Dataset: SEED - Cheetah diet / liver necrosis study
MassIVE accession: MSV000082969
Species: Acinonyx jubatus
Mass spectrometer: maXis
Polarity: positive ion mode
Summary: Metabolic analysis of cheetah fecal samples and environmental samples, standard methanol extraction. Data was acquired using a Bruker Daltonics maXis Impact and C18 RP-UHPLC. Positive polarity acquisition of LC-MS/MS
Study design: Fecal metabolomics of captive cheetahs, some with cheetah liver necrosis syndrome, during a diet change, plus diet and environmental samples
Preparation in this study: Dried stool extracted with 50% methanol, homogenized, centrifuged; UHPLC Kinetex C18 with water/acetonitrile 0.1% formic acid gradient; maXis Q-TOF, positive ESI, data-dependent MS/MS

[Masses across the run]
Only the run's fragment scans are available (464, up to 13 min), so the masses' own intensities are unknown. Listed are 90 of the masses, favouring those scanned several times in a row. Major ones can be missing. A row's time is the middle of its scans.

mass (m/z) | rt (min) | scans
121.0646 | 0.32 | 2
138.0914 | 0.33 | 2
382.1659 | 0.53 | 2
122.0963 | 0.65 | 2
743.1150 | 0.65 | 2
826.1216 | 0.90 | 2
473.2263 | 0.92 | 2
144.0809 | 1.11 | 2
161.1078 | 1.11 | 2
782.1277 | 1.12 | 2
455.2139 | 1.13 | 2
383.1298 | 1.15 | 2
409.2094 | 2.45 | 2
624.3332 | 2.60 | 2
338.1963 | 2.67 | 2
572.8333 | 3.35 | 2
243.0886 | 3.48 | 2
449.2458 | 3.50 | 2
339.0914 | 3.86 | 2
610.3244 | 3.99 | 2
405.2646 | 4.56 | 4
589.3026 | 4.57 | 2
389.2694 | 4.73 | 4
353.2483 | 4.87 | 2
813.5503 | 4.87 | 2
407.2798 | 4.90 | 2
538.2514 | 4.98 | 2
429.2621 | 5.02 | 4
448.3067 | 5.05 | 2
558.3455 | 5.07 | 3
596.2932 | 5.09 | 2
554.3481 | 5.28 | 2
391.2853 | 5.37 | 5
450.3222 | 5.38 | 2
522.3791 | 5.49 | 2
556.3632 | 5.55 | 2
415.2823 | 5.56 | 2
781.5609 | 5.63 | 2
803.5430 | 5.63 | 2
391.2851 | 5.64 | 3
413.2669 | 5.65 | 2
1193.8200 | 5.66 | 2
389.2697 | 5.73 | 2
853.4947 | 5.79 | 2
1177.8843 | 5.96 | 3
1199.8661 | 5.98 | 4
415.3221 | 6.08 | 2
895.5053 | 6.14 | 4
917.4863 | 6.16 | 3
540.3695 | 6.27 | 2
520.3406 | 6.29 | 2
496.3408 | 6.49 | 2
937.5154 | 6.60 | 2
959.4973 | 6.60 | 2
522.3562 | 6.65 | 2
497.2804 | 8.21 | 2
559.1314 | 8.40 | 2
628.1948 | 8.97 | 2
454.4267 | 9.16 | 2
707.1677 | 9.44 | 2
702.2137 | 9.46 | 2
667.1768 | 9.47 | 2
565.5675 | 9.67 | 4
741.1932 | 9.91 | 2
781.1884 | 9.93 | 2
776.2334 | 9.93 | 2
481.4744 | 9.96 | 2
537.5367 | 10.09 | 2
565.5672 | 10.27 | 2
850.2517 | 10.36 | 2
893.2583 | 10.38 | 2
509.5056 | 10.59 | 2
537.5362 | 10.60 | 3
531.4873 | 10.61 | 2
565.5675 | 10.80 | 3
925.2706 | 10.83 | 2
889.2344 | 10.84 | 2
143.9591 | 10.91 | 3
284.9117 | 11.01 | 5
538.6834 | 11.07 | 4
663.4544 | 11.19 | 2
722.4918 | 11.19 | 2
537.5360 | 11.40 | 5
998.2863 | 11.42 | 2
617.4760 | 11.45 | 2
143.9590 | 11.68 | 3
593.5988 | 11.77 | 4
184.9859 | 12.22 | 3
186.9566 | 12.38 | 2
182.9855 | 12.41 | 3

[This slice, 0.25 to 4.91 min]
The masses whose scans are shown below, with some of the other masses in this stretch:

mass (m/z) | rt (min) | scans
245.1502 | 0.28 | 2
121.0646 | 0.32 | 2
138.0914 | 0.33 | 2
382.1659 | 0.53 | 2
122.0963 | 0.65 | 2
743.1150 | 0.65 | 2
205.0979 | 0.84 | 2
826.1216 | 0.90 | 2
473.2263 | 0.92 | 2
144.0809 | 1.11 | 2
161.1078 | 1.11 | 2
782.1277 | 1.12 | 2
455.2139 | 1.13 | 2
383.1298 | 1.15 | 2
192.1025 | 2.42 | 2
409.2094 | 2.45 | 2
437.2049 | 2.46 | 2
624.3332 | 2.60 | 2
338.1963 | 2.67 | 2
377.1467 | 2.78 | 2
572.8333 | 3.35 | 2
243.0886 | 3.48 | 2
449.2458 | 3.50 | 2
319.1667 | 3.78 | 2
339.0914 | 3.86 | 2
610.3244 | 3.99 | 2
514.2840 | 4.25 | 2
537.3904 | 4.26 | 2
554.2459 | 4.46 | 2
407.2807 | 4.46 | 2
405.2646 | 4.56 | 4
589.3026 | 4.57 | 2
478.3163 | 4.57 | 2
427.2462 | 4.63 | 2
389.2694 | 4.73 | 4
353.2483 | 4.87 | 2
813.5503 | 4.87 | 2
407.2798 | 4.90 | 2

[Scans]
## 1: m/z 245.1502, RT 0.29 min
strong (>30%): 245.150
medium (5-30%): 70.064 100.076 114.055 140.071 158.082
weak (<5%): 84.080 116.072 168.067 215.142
C11H21N2O4+; most likely C11H21N2O4 as [M]+. No structure assigned. Estimated probability 0.92. Class: Carboxylic acids and derivatives.
Structure candidates for C11H21N2O4 [M]+, most likely first:
- C[N+](C)(C)C(CO)C(=O)N1CCCC1C(=O)O (in silico) (18%)
- other (82%)
Assigned peaks:
- 84.080 C5H10N+
- 100.076 C5H10NO+
- 114.055 C5H8NO2+
- 140.071 C7H10NO2+
- 158.082 C7H12NO3+ loss of C4H9NO
- 168.067 C8H10NO3+
- 245.150 C11H21N2O4+ precursor

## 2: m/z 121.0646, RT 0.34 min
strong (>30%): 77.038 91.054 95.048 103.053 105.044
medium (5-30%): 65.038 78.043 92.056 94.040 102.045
Composition C8H9O+; not identified further. Estimated probability 1.00.
Assigned peaks:
- 77.038 C6H5+ loss of C2H4O
- 91.054 C7H7+ loss of CH2O
- 95.048 C6H7O+ loss of C2H2
- 103.053 C8H7+ loss of H2O

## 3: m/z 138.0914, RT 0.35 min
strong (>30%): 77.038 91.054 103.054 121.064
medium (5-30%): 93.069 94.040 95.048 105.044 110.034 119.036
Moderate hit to Tyramine, NCCc1ccc(O)cc1; C8H11NO as [M+H]+. The formula is firmer than the structure.
Assigned peaks:
- 77.038 C6H5+ loss of C2H7NO
- 91.054 C7H7+ loss of CH5NO
- 93.069 C7H9+ loss of CH3NO
- 95.048 C6H7O+ loss of C2H5N
- 103.054 C8H7+ loss of H2O + NH3
- 121.064 C8H9O+ loss of NH3

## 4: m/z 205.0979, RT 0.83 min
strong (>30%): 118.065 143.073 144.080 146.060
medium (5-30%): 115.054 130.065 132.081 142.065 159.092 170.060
Tryptophan, C11H12N2O2, [M+H]+, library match (level 2). SMILES NC(Cc1c[nH]c2ccccc12)C(=O)O.
Assigned peaks:
- 115.054 C9H7+ loss of C2H6N2O2
- 118.065 C8H8N+ loss of C3H5NO2
- 130.065 C9H8N+ indolylmethyl (quinolinium)
- 132.081 C9H10N+ loss of C2H3NO2
- 142.065 C10H8N+ loss of CH5NO2
- 143.073 C10H9N+•
- 144.080 C10H10N+ loss of CH3NO2
- 146.060 C9H8NO+ loss of C2H5NO
- 159.092 C10H11N2+ tryptophan immonium
- 170.060 C11H8NO+ loss of H2O + NH3

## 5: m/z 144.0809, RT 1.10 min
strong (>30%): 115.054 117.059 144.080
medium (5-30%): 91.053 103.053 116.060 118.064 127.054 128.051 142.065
Composition C10H10N+; not identified further. Estimated probability 1.00.
Assigned peaks:
- 91.053 C7H7+ loss of C3H3N
- 115.054 C9H7+ loss of CH3N
- 127.054 C10H7+ loss of NH3
- 144.080 C10H10N+ precursor

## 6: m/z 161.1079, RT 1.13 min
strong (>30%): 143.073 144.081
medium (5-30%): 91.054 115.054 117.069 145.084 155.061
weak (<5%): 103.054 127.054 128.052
Likely Tryptamine, NCCc1c[nH]c2ccccc12 (C10H12N2, [M+H]+). Estimated probability 0.83.
Structure candidates for C10H12N2 [M+H]+, most likely first:
- Tryptamine, NCCc1c[nH]c2ccccc12 (83%)
- other (17%)
Assigned peaks:
- 91.054 C7H7+ loss of C3H6N2
- 115.054 C9H7+ loss of CH6N2
- 143.073 C10H9N+•
- 144.081 C10H10N+ loss of NH3

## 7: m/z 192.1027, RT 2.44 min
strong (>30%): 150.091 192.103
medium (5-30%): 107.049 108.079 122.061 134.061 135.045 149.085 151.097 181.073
Composition C11H14NO2+; not identified further. Estimated probability 1.00. Class: Pyridines and derivatives.
Assigned peaks:
- 107.049 C7H7O+ loss of C4H7NO
- 122.061 C7H8NO+ loss of C4H6O
- 134.061 C8H8NO+ loss of C3H6O
- 135.045 C8H7O2+ loss of C3H7N
- 150.091 C9H12NO+ loss of C2H2O
- 192.103 C11H14NO2+ precursor

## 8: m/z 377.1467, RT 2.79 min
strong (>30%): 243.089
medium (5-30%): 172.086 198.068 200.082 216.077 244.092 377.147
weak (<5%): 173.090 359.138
Level 3: C17H20N4O6 | [M+H]+ | Riboflavin or isomer | Cc1cc2nc3c(O)nc(=O)nc-3n(CC(O)C(O)C(O)CO)c2cc1C.
Assigned peaks:
- 172.086 C10H10N3+
- 200.082 C11H10N3O+
- 243.089 C12H11N4O2+
- 377.147 C17H21N4O6+ precursor

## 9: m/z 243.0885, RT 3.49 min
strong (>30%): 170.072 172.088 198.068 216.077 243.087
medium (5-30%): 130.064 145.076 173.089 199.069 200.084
Neutral formula C12H10N4O2 ([M+H]+); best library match lumichrome, SMILES Cc1cc2nc3[nH]c(=O)[nH]c(=O)c3nc2cc1C.
Assigned peaks:
- 130.064 C9H8N+
- 145.076 C9H9N2+ loss of C3H2N2O2
- 170.072 C10H8N3+ loss of C2H3NO2
- 172.088 C10H10N3+ loss of C2HNO2
- 198.068 C11H8N3O+ loss of CH3NO
- 216.077 C11H10N3O2+ loss of HCN
- 243.087 C12H11N4O2+ precursor

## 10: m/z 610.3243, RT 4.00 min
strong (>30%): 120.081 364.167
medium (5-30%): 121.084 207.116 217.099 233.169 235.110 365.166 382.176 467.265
C32H44N5O7+; most likely C32H43N5O7 as [M+H]+. No structure assigned. Estimated probability 1.00. Class: Polypeptides.
Structure candidates for C32H43N5O7 [M+H]+, most likely first:
- CC(C)CC(NC(=O)C(Cc1ccccc1)NC(=O)C(CO)NC(=O)C(N)Cc1ccccc1)C(=O)N1CCCC1C(=O)O (in silico) (14%)
- CCC(C)C(NC(=O)C(Cc1ccccc1)NC(=O)C(CO)NC(=O)C(N)Cc1ccccc1)C(=O)N1CCCC1C(=O)O (in silico) (10%)
- other (76%)
Assigned peaks:
- 120.081 C8H10N+
- 207.116 C16H15+
- 235.110 C15H13N3+•
- 364.167 C21H22N3O3+
- 382.176 C21H24N3O4+
- 467.265 C26H35N4O4+

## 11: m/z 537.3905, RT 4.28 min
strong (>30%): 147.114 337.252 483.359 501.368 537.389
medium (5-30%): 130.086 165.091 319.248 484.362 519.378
C30H52N2O6, seen as [M+H]+. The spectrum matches Lys-CA, CC(CCC(=O)NC(CCCCN)C(=O)O)C1CCC2C3C(O)CC4CC(O)CCC4(C)C3CC(O)C12C (MSI level 2).
Assigned peaks:
- 130.086 C6H12NO2+
- 319.248 C17H35O5+
- 483.359 C30H47N2O3+ loss of 3 H2O
- 501.368 C30H49N2O4+ loss of 2 H2O
- 519.378 C30H51N2O5+ loss of H2O
- 537.389 C30H53N2O6+ precursor

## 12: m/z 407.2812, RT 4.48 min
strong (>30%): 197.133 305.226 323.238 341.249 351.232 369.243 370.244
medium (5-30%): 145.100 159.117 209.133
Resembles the [M+H]+ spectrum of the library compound (CCOC(=O)CCC(C)C1CCC2C3C(O)CC4CC(=O)CCC4(C)C3CC(=O)C12C, m/z 433.2949); the precursor differs by -C2H2. Likely C24H38O5, observed as [M+H]+. The link is tentative.
Assigned peaks:
- 145.100 C11H13+
- 159.117 C12H15+
- 197.133 C15H17+
- 209.133 C16H17+
- 305.226 C23H29+
- 323.238 C23H31O+
- 341.249 C23H33O2+

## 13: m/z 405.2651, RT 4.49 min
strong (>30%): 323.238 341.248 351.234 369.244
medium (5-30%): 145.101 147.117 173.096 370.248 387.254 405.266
[M+H]+ of C24H36O5. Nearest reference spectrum 3a-7,12-diketo-cholanic-acid, C1(=O)CC2CC(O)CCC2(C)C2CC(=O)C3(C)C(C(C)CCC(=O)O)CCC3C12; the fit is partial, so an isomer is as likely.
Assigned peaks:
- 145.101 C11H13+
- 147.117 C11H15+
- 323.238 C23H31O+
- 341.248 C23H33O2+ loss of CH2O2 + H2O
- 351.234 C24H31O2+ loss of 3 H2O
- 369.244 C24H33O3+ loss of 2 H2O
- 387.254 C24H35O4+ loss of H2O
- 405.266 C24H37O5+ precursor

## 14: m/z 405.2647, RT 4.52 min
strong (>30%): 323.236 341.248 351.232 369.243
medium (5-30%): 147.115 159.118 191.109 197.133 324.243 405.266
Formula C24H36O5, ion [M+H]+. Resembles 3a-7,12-diketo-cholanic-acid (CC(CCC(=O)O)C1CCC2C3C(=O)CC4CC(O)CCC4(C)C3CC(=O)C12C) but not peak for peak; possibly an isomer.
Assigned peaks:
- 159.118 C12H15+
- 197.133 C15H17+
- 323.236 C23H31O+
- 341.248 C23H33O2+ loss of CH2O2 + H2O
- 351.232 C24H31O2+ loss of 3 H2O
- 369.243 C24H33O3+ loss of 2 H2O
- 405.266 C24H37O5+ precursor

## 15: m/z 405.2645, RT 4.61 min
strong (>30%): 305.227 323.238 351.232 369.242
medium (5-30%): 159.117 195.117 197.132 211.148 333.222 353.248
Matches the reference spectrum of 3a-7,12-diketo-cholanic-acid. Formula C24H36O5, ion [M+H]+, structure CC(CCC(=O)O)C1CCC2C3C(=O)CC4CC(O)CCC4(C)C3CC(=O)C12C.
Assigned peaks:
- 159.117 C12H15+
- 195.117 C15H15+
- 197.132 C15H17+
- 211.148 C16H19+
- 305.227 C23H29+
- 323.238 C23H31O+
- 333.222 C24H29O+
- 351.232 C24H31O2+ loss of 3 H2O
- 369.242 C24H33O3+ loss of 2 H2O

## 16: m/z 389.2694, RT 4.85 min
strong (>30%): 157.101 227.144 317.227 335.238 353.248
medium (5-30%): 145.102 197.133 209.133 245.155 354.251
Composition C24H37O4+; not identified further. Estimated probability 1.00. Class: Steroids and steroid derivatives.
Assigned peaks:
- 145.102 C11H13+
- 157.101 C12H13+
- 197.133 C15H17+
- 209.133 C16H17+
- 227.144 C16H19O+
- 245.155 C16H21O2+
- 317.227 C24H29+
- 335.238 C24H31O+ loss of 3 H2O
- 353.248 C24H33O2+ loss of 2 H2O

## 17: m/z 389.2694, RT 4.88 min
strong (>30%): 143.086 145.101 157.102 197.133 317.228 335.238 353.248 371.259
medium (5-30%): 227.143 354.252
Composition C24H37O4+; not identified further. Estimated probability 1.00.
Assigned peaks:
- 143.086 C11H11+
- 145.101 C11H13+
- 157.102 C12H13+
- 197.133 C15H17+
- 227.143 C16H19O+
- 317.228 C24H29+
- 335.238 C24H31O+ loss of 3 H2O
- 353.248 C24H33O2+ loss of 2 H2O
- 371.259 C24H35O3+ loss of H2O

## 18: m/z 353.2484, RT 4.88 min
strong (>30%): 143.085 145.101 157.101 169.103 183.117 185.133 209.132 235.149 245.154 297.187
Composition C24H33O2+; not identified further. May be an in-source fragment. Estimated probability 1.00.
Assigned peaks:
- 143.085 C11H11+
- 145.101 C11H13+
- 157.101 C12H13+
- 183.117 C14H15+
- 185.133 C14H17+
- 209.132 C16H17+
- 235.149 C18H19+
- 245.154 C16H21O2+
- 297.187 C20H25O2+ loss of C4H8

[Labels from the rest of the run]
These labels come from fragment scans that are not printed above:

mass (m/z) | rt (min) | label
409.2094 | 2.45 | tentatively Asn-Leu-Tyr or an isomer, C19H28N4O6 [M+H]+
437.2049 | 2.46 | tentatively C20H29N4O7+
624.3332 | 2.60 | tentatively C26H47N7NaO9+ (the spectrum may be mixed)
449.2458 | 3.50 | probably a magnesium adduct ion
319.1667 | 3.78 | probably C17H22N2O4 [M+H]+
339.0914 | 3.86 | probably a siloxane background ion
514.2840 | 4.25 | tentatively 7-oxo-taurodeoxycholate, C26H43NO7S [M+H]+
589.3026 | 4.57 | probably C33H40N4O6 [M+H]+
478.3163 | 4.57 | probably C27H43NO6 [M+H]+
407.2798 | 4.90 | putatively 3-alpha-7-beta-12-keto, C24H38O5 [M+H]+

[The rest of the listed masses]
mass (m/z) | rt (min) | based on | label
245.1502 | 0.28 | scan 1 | probably C11H21N2O4 [M]+
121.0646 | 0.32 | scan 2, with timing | probably [M+H-NH3]+ of the molecule that gives 138.0914 (tentatively Tyramine or an isomer)
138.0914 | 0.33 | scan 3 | tentatively Tyramine or an isomer, C8H11NO [M+H]+
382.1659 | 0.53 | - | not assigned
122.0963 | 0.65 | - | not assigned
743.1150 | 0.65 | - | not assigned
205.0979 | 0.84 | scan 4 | putatively Tryptophan, C11H12N2O2 [M+H]+
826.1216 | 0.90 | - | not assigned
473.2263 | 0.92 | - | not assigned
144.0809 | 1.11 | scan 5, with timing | probably [M+H-NH3]+ of the molecule that gives 161.1078 (likely Tryptamine)
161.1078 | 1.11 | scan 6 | likely Tryptamine, C10H12N2 [M+H]+
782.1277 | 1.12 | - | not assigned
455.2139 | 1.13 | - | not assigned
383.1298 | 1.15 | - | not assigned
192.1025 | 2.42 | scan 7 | C11H14NO2+
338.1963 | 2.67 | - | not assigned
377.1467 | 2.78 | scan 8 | tentatively Riboflavin or an isomer, C17H20N4O6 [M+H]+
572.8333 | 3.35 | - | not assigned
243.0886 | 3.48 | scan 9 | putatively lumichrome, C12H10N4O2 [M+H]+
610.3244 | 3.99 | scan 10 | probably C32H43N5O7 [M+H]+
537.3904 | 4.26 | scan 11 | putatively Lys-CA, C30H52N2O6 [M+H]+
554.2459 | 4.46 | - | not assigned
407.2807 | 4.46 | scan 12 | probably C24H38O5 [M+H]+
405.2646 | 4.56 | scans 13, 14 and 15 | putatively 3a-7,12-diketo-cholanic-acid, C24H36O5 [M+H]+
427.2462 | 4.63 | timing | probably [M+Na]+ of the molecule that gives 405.2646 (putatively 3a-7,12-diketo-cholanic-acid)
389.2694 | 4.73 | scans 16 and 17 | C24H37O4+
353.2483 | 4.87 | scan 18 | C24H33O2+
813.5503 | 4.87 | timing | probably [2M+H]+ of the molecule that gives 407.2798 (putatively 3-alpha-7-beta-12-keto)

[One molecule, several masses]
- At 0.33 min, 2 masses probably come from one molecule, tentatively Tyramine or an isomer (C8H11NO): 138.0914 [M+H]+ and 121.0646 [M+H-NH3]+.
- At 1.11 min, 2 masses probably come from one molecule, likely Tryptamine (C10H12N2): 161.1078 [M+H]+ and 144.0809 [M+H-NH3]+.
- At 4.56 min, 2 masses probably come from one molecule, putatively 3a-7,12-diketo-cholanic-acid (C24H36O5): 405.2646 [M+H]+ and 427.2462 [M+Na]+.
- At 4.90 min, 2 masses probably come from one molecule, putatively 3-alpha-7-beta-12-keto (C24H38O5): 407.2798 [M+H]+ and 813.5503 [2M+H]+.